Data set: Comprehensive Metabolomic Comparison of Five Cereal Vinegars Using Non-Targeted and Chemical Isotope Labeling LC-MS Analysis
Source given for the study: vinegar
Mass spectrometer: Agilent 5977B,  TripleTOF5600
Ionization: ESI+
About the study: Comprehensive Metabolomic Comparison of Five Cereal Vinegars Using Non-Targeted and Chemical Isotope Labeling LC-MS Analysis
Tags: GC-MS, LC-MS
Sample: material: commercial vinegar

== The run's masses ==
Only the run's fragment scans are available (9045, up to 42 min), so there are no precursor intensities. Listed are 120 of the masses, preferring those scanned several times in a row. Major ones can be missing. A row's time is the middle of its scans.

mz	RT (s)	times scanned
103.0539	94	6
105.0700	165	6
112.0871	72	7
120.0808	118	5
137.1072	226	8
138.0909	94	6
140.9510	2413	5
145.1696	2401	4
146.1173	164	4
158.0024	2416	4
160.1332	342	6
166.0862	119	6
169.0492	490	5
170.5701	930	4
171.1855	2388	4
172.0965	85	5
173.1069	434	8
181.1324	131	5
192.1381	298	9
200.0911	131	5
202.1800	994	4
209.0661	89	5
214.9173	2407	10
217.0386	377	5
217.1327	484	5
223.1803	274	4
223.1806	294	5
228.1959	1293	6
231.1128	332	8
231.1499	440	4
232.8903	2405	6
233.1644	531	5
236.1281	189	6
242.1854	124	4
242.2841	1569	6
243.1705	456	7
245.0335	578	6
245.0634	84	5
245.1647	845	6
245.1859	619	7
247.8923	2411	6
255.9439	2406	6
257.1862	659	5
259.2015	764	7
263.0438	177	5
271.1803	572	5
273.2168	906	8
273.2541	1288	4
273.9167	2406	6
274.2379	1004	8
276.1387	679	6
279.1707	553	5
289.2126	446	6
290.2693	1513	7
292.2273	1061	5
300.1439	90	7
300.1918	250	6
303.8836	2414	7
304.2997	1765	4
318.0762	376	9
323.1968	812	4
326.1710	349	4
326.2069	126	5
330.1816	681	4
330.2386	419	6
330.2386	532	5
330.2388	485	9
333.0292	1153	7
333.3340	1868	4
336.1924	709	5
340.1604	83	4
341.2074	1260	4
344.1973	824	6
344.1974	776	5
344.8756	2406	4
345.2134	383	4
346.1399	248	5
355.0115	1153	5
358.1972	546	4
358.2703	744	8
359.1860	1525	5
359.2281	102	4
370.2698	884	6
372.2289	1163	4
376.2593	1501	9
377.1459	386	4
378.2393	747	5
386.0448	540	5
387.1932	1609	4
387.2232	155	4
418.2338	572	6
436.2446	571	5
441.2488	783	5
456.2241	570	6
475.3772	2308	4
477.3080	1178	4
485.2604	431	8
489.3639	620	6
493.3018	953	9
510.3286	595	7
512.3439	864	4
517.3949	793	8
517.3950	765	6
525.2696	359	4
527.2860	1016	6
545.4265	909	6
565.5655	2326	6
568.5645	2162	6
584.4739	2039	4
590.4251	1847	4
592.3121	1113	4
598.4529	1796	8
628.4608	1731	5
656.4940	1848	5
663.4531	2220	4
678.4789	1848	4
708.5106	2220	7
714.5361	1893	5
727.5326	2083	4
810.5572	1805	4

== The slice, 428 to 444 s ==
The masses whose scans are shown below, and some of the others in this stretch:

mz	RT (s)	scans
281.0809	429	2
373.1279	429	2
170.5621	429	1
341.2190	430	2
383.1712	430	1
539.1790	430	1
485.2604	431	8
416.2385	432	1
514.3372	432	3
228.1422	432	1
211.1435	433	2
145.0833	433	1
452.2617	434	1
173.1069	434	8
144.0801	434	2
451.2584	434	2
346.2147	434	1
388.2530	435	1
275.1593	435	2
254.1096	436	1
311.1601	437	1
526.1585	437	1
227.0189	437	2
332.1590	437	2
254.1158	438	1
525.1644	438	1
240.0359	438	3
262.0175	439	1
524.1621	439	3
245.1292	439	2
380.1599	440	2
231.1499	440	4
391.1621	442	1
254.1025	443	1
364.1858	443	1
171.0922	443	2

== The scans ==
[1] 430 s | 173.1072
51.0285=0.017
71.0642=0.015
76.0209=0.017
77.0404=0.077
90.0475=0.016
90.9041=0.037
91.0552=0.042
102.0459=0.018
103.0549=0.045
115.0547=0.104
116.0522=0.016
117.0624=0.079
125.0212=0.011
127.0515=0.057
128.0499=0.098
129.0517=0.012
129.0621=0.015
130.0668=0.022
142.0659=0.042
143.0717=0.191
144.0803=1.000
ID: Composition C11H13N2+; not identified further. Likely class: Indoles and derivatives.
Peaks: m/z 144.0803 C10H10N+ (loss of CH3N); m/z 142.0659 C10H8N+ (loss of CH5N); m/z 128.0499 C9H6N+ (loss of C2H7N); m/z 115.0547 C9H7+ (loss of C2H6N2); m/z 103.0549 C8H7+ (loss of C3H6N2); m/z 91.0552 C7H7+ (loss of C4H6N2)

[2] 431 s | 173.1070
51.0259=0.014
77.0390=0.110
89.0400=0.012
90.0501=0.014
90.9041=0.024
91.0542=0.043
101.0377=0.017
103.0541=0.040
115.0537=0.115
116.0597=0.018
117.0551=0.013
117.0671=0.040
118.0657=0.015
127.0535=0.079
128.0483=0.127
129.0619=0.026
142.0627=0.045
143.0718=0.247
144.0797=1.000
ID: Composition C11H13N2+; not identified further. A better scan would help confirm this.

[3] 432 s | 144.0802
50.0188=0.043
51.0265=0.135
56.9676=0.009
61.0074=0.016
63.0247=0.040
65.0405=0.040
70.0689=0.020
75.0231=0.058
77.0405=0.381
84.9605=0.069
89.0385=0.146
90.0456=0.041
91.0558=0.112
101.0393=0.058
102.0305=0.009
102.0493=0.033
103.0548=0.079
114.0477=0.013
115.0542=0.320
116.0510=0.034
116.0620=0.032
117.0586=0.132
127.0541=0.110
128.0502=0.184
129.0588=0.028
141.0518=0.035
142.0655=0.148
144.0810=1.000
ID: Composition C10H10N+; not identified further.
Peaks: m/z 144.0810 C10H10N+ precursor; m/z 128.0502 C9H6N+ (loss of CH4); m/z 127.0541 C10H7+ (loss of NH3); m/z 117.0586 C8H7N+•; m/z 115.0542 C9H7+ (loss of CH3N); m/z 103.0548 C8H7+ (loss of C2H3N); m/z 101.0393 C8H5+ (loss of C2H5N); m/z 90.0456 C7H6+•; m/z 89.0385 C7H5+ (loss of C3H5N)

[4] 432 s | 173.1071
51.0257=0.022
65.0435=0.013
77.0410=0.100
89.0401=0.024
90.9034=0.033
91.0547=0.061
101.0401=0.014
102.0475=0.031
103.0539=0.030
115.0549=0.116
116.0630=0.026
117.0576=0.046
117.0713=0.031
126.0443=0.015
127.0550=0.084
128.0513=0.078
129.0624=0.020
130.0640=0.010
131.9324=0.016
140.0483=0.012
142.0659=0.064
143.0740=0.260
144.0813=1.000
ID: Composition C11H13N2+; not identified further. Likely class: Indoles and derivatives.
Peaks: m/z 144.0813 C10H10N+ (loss of CH3N); m/z 143.0740 C10H9N+•; m/z 142.0659 C10H8N+ (loss of CH5N); m/z 127.0550 C10H7+ (loss of CH6N2); m/z 115.0549 C9H7+ (loss of C2H6N2); m/z 91.0547 C7H7+ (loss of C4H6N2)

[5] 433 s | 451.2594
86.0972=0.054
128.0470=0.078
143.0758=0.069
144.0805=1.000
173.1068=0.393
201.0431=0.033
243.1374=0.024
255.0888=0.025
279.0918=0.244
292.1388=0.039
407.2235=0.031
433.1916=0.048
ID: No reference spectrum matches. Formula: undetermined. By mass alone: 144.0805 C10H10N+, 86.0972 C5H12N+.

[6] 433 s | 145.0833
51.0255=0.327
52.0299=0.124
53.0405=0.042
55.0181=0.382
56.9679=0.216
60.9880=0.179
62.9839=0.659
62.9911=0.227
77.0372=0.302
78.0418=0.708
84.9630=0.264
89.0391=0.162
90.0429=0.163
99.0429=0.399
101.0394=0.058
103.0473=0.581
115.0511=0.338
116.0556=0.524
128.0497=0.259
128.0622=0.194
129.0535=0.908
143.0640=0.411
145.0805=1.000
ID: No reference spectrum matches. Formula: undetermined. Precursor loses C2H6O to 99.0429.

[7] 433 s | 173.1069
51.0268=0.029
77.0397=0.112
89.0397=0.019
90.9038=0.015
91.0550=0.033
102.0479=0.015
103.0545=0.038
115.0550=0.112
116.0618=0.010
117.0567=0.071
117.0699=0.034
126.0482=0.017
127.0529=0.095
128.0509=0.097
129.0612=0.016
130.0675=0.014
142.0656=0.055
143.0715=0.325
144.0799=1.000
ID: Composition C11H13N2+; not identified further. Likely class: Indoles and derivatives.
Peaks: m/z 144.0799 C10H10N+ (loss of CH3N); m/z 142.0656 C10H8N+ (loss of CH5N); m/z 128.0509 C9H6N+ (loss of C2H7N); m/z 115.0550 C9H7+ (loss of C2H6N2); m/z 77.0397 C6H5+ (loss of C5H8N2)

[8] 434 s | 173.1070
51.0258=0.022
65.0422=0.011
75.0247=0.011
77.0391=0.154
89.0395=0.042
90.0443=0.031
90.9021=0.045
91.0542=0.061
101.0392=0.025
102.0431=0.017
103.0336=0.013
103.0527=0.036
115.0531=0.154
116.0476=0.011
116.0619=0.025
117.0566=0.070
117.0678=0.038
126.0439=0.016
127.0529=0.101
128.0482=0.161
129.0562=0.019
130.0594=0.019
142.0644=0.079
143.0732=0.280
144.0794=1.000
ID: Composition C11H13N2+; not identified further. A better scan would help confirm this.

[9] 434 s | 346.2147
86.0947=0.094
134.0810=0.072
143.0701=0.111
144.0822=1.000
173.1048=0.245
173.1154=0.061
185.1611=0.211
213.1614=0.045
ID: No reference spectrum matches. Candidate ion formulas, none certain: C16H32N3O3S+, score 0.26. By mass alone: 144.0822 C10H10N+, 134.0810 C5H12NO3+.

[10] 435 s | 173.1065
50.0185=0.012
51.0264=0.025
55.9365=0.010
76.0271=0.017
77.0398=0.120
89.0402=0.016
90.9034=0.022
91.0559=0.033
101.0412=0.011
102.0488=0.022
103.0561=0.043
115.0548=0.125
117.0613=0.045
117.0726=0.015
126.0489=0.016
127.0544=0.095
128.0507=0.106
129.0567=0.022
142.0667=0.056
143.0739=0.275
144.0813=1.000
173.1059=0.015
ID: Composition C11H13N2+; not identified further. Likely class: Indoles and derivatives.
Peaks: m/z 173.1059 C11H13N2+ precursor; m/z 144.0813 C10H10N+ (loss of CH3N); m/z 143.0739 C10H9N+•; m/z 128.0507 C9H6N+ (loss of C2H7N); m/z 127.0544 C10H7+ (loss of CH6N2); m/z 115.0548 C9H7+ (loss of C2H6N2); m/z 77.0398 C6H5+ (loss of C5H8N2)

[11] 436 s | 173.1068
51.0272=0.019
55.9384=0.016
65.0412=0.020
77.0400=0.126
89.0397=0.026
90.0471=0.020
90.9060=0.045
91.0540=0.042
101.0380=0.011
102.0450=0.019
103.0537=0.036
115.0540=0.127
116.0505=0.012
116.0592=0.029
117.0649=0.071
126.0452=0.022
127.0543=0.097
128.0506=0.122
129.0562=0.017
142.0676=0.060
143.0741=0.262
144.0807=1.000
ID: Composition C11H13N2+; not identified further. Likely class: Indoles and derivatives.
Peaks: m/z 144.0807 C10H10N+ (loss of CH3N); m/z 143.0741 C10H9N+•; m/z 128.0506 C9H6N+ (loss of C2H7N); m/z 127.0543 C10H7+ (loss of CH6N2); m/z 115.0540 C9H7+ (loss of C2H6N2); m/z 91.0540 C7H7+ (loss of C4H6N2)

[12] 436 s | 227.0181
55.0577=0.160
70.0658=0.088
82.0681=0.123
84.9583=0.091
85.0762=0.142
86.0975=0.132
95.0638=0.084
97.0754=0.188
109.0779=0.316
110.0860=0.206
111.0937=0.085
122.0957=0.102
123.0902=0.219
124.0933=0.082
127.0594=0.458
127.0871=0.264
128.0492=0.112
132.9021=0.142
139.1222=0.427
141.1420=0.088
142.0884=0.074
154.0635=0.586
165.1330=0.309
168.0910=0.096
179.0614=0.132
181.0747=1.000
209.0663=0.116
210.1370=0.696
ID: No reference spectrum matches. Formula: undetermined.

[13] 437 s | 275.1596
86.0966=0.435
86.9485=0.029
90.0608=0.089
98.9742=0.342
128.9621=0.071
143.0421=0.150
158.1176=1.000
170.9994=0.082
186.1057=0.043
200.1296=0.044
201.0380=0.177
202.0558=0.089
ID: C12H23N2O5+; most likely C12H22N2O5 as [M+H]+. No structure assigned.
Peaks: m/z 200.1296 C10H18NO3+ (loss of C2H5NO2); m/z 158.1176 C8H16NO2+; m/z 86.0966 C5H12N+

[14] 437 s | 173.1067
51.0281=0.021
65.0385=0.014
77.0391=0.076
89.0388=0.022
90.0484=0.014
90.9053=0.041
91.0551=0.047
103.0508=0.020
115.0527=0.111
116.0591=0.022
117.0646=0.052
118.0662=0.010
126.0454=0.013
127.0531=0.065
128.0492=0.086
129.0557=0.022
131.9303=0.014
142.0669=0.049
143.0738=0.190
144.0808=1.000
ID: Composition C11H13N2+; not identified further. Likely class: Indoles and derivatives.
Peaks: m/z 144.0808 C10H10N+ (loss of CH3N); m/z 143.0738 C10H9N+•; m/z 128.0492 C9H6N+ (loss of C2H7N); m/z 91.0551 C7H7+ (loss of C4H6N2); m/z 77.0391 C6H5+ (loss of C5H8N2)

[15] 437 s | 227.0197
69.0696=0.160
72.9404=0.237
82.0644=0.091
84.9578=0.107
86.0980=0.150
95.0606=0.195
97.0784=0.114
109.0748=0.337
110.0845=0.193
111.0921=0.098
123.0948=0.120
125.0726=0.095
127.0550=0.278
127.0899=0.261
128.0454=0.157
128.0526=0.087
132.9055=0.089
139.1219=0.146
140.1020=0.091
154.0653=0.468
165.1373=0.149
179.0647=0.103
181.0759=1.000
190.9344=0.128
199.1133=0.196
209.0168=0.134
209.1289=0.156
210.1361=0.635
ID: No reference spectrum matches. Formula: undetermined. By mass alone: 69.0696 C5H9+.

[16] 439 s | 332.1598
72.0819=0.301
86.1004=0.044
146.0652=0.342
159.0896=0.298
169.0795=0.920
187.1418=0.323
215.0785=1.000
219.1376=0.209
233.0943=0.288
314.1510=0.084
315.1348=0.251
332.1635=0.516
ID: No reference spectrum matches. Formula: undetermined. Precursor loses NH3 to 315.1348. By mass alone: 72.0819 C4H10N+.

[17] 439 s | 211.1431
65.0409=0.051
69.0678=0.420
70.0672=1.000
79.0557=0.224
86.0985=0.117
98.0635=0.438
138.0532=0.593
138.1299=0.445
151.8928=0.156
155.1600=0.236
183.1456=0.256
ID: Composition C11H19N2O2+; not identified further. Some main peaks are unassigned, so the spectrum may be mixed.

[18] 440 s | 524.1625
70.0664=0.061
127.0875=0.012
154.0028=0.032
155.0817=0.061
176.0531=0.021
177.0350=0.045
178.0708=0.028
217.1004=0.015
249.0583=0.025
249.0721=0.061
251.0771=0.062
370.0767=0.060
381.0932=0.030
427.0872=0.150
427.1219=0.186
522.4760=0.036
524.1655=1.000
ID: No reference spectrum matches. Candidate ion formulas, none certain: C21H26N5O11+, score 0.09. By mass alone: 127.0875 C6H11N2O+.

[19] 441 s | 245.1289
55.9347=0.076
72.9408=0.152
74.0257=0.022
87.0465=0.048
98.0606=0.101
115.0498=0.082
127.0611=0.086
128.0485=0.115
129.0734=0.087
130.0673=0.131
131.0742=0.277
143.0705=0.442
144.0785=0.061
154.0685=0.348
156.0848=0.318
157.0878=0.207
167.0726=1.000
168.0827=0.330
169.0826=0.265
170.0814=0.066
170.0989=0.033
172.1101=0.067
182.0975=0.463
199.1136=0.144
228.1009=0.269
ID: C14H17N2O2+; most likely C14H16N2O2 as [M+H]+. No structure assigned.
Peaks: m/z 228.1009 C14H14NO2+ (loss of NH3); m/z 182.0975 C13H12N+ (loss of CH5NO2); m/z 167.0726 C12H9N+•; m/z 157.0878 C11H11N+•; m/z 131.0742 C9H9N+•; m/z 115.0498 C4H7N2O2+; m/z 98.0606 C5H8NO+

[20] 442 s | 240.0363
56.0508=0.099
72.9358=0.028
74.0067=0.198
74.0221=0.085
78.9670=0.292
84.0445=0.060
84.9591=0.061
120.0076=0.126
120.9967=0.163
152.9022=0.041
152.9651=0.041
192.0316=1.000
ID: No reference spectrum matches. Candidate ion formulas, none certain: C7H14NO4S2+, score 0.47. By mass alone: 84.0445 C4H6NO+.

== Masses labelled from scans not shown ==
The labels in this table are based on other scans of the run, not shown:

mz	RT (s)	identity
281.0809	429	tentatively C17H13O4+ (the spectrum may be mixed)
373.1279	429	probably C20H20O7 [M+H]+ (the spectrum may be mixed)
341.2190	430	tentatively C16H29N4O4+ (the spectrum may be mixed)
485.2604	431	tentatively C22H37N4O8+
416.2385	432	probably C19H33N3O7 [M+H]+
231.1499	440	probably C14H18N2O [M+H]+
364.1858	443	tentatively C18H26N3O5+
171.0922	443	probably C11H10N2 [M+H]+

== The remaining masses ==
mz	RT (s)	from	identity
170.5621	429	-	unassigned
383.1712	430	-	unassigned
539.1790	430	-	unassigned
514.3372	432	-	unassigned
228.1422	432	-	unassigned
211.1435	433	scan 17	probably C11H19N2O2+ (the spectrum may be mixed)
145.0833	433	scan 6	unassigned
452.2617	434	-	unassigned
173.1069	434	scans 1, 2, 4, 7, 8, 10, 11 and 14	C11H13N2+
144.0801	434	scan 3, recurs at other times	C10H10N+ (perhaps background, or a peak's tail)
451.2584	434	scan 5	unassigned
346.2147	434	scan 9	unassigned
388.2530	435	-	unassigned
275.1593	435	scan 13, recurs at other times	probably C12H22N2O5 [M+H]+ (perhaps background, or a peak's tail)
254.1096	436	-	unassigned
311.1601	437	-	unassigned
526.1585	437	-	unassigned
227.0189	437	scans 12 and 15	unassigned
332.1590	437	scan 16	unassigned
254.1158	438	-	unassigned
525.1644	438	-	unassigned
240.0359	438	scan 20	unassigned
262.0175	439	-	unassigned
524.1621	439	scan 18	unassigned
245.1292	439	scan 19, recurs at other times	probably C14H16N2O2 [M+H]+ (perhaps background, or a peak's tail)
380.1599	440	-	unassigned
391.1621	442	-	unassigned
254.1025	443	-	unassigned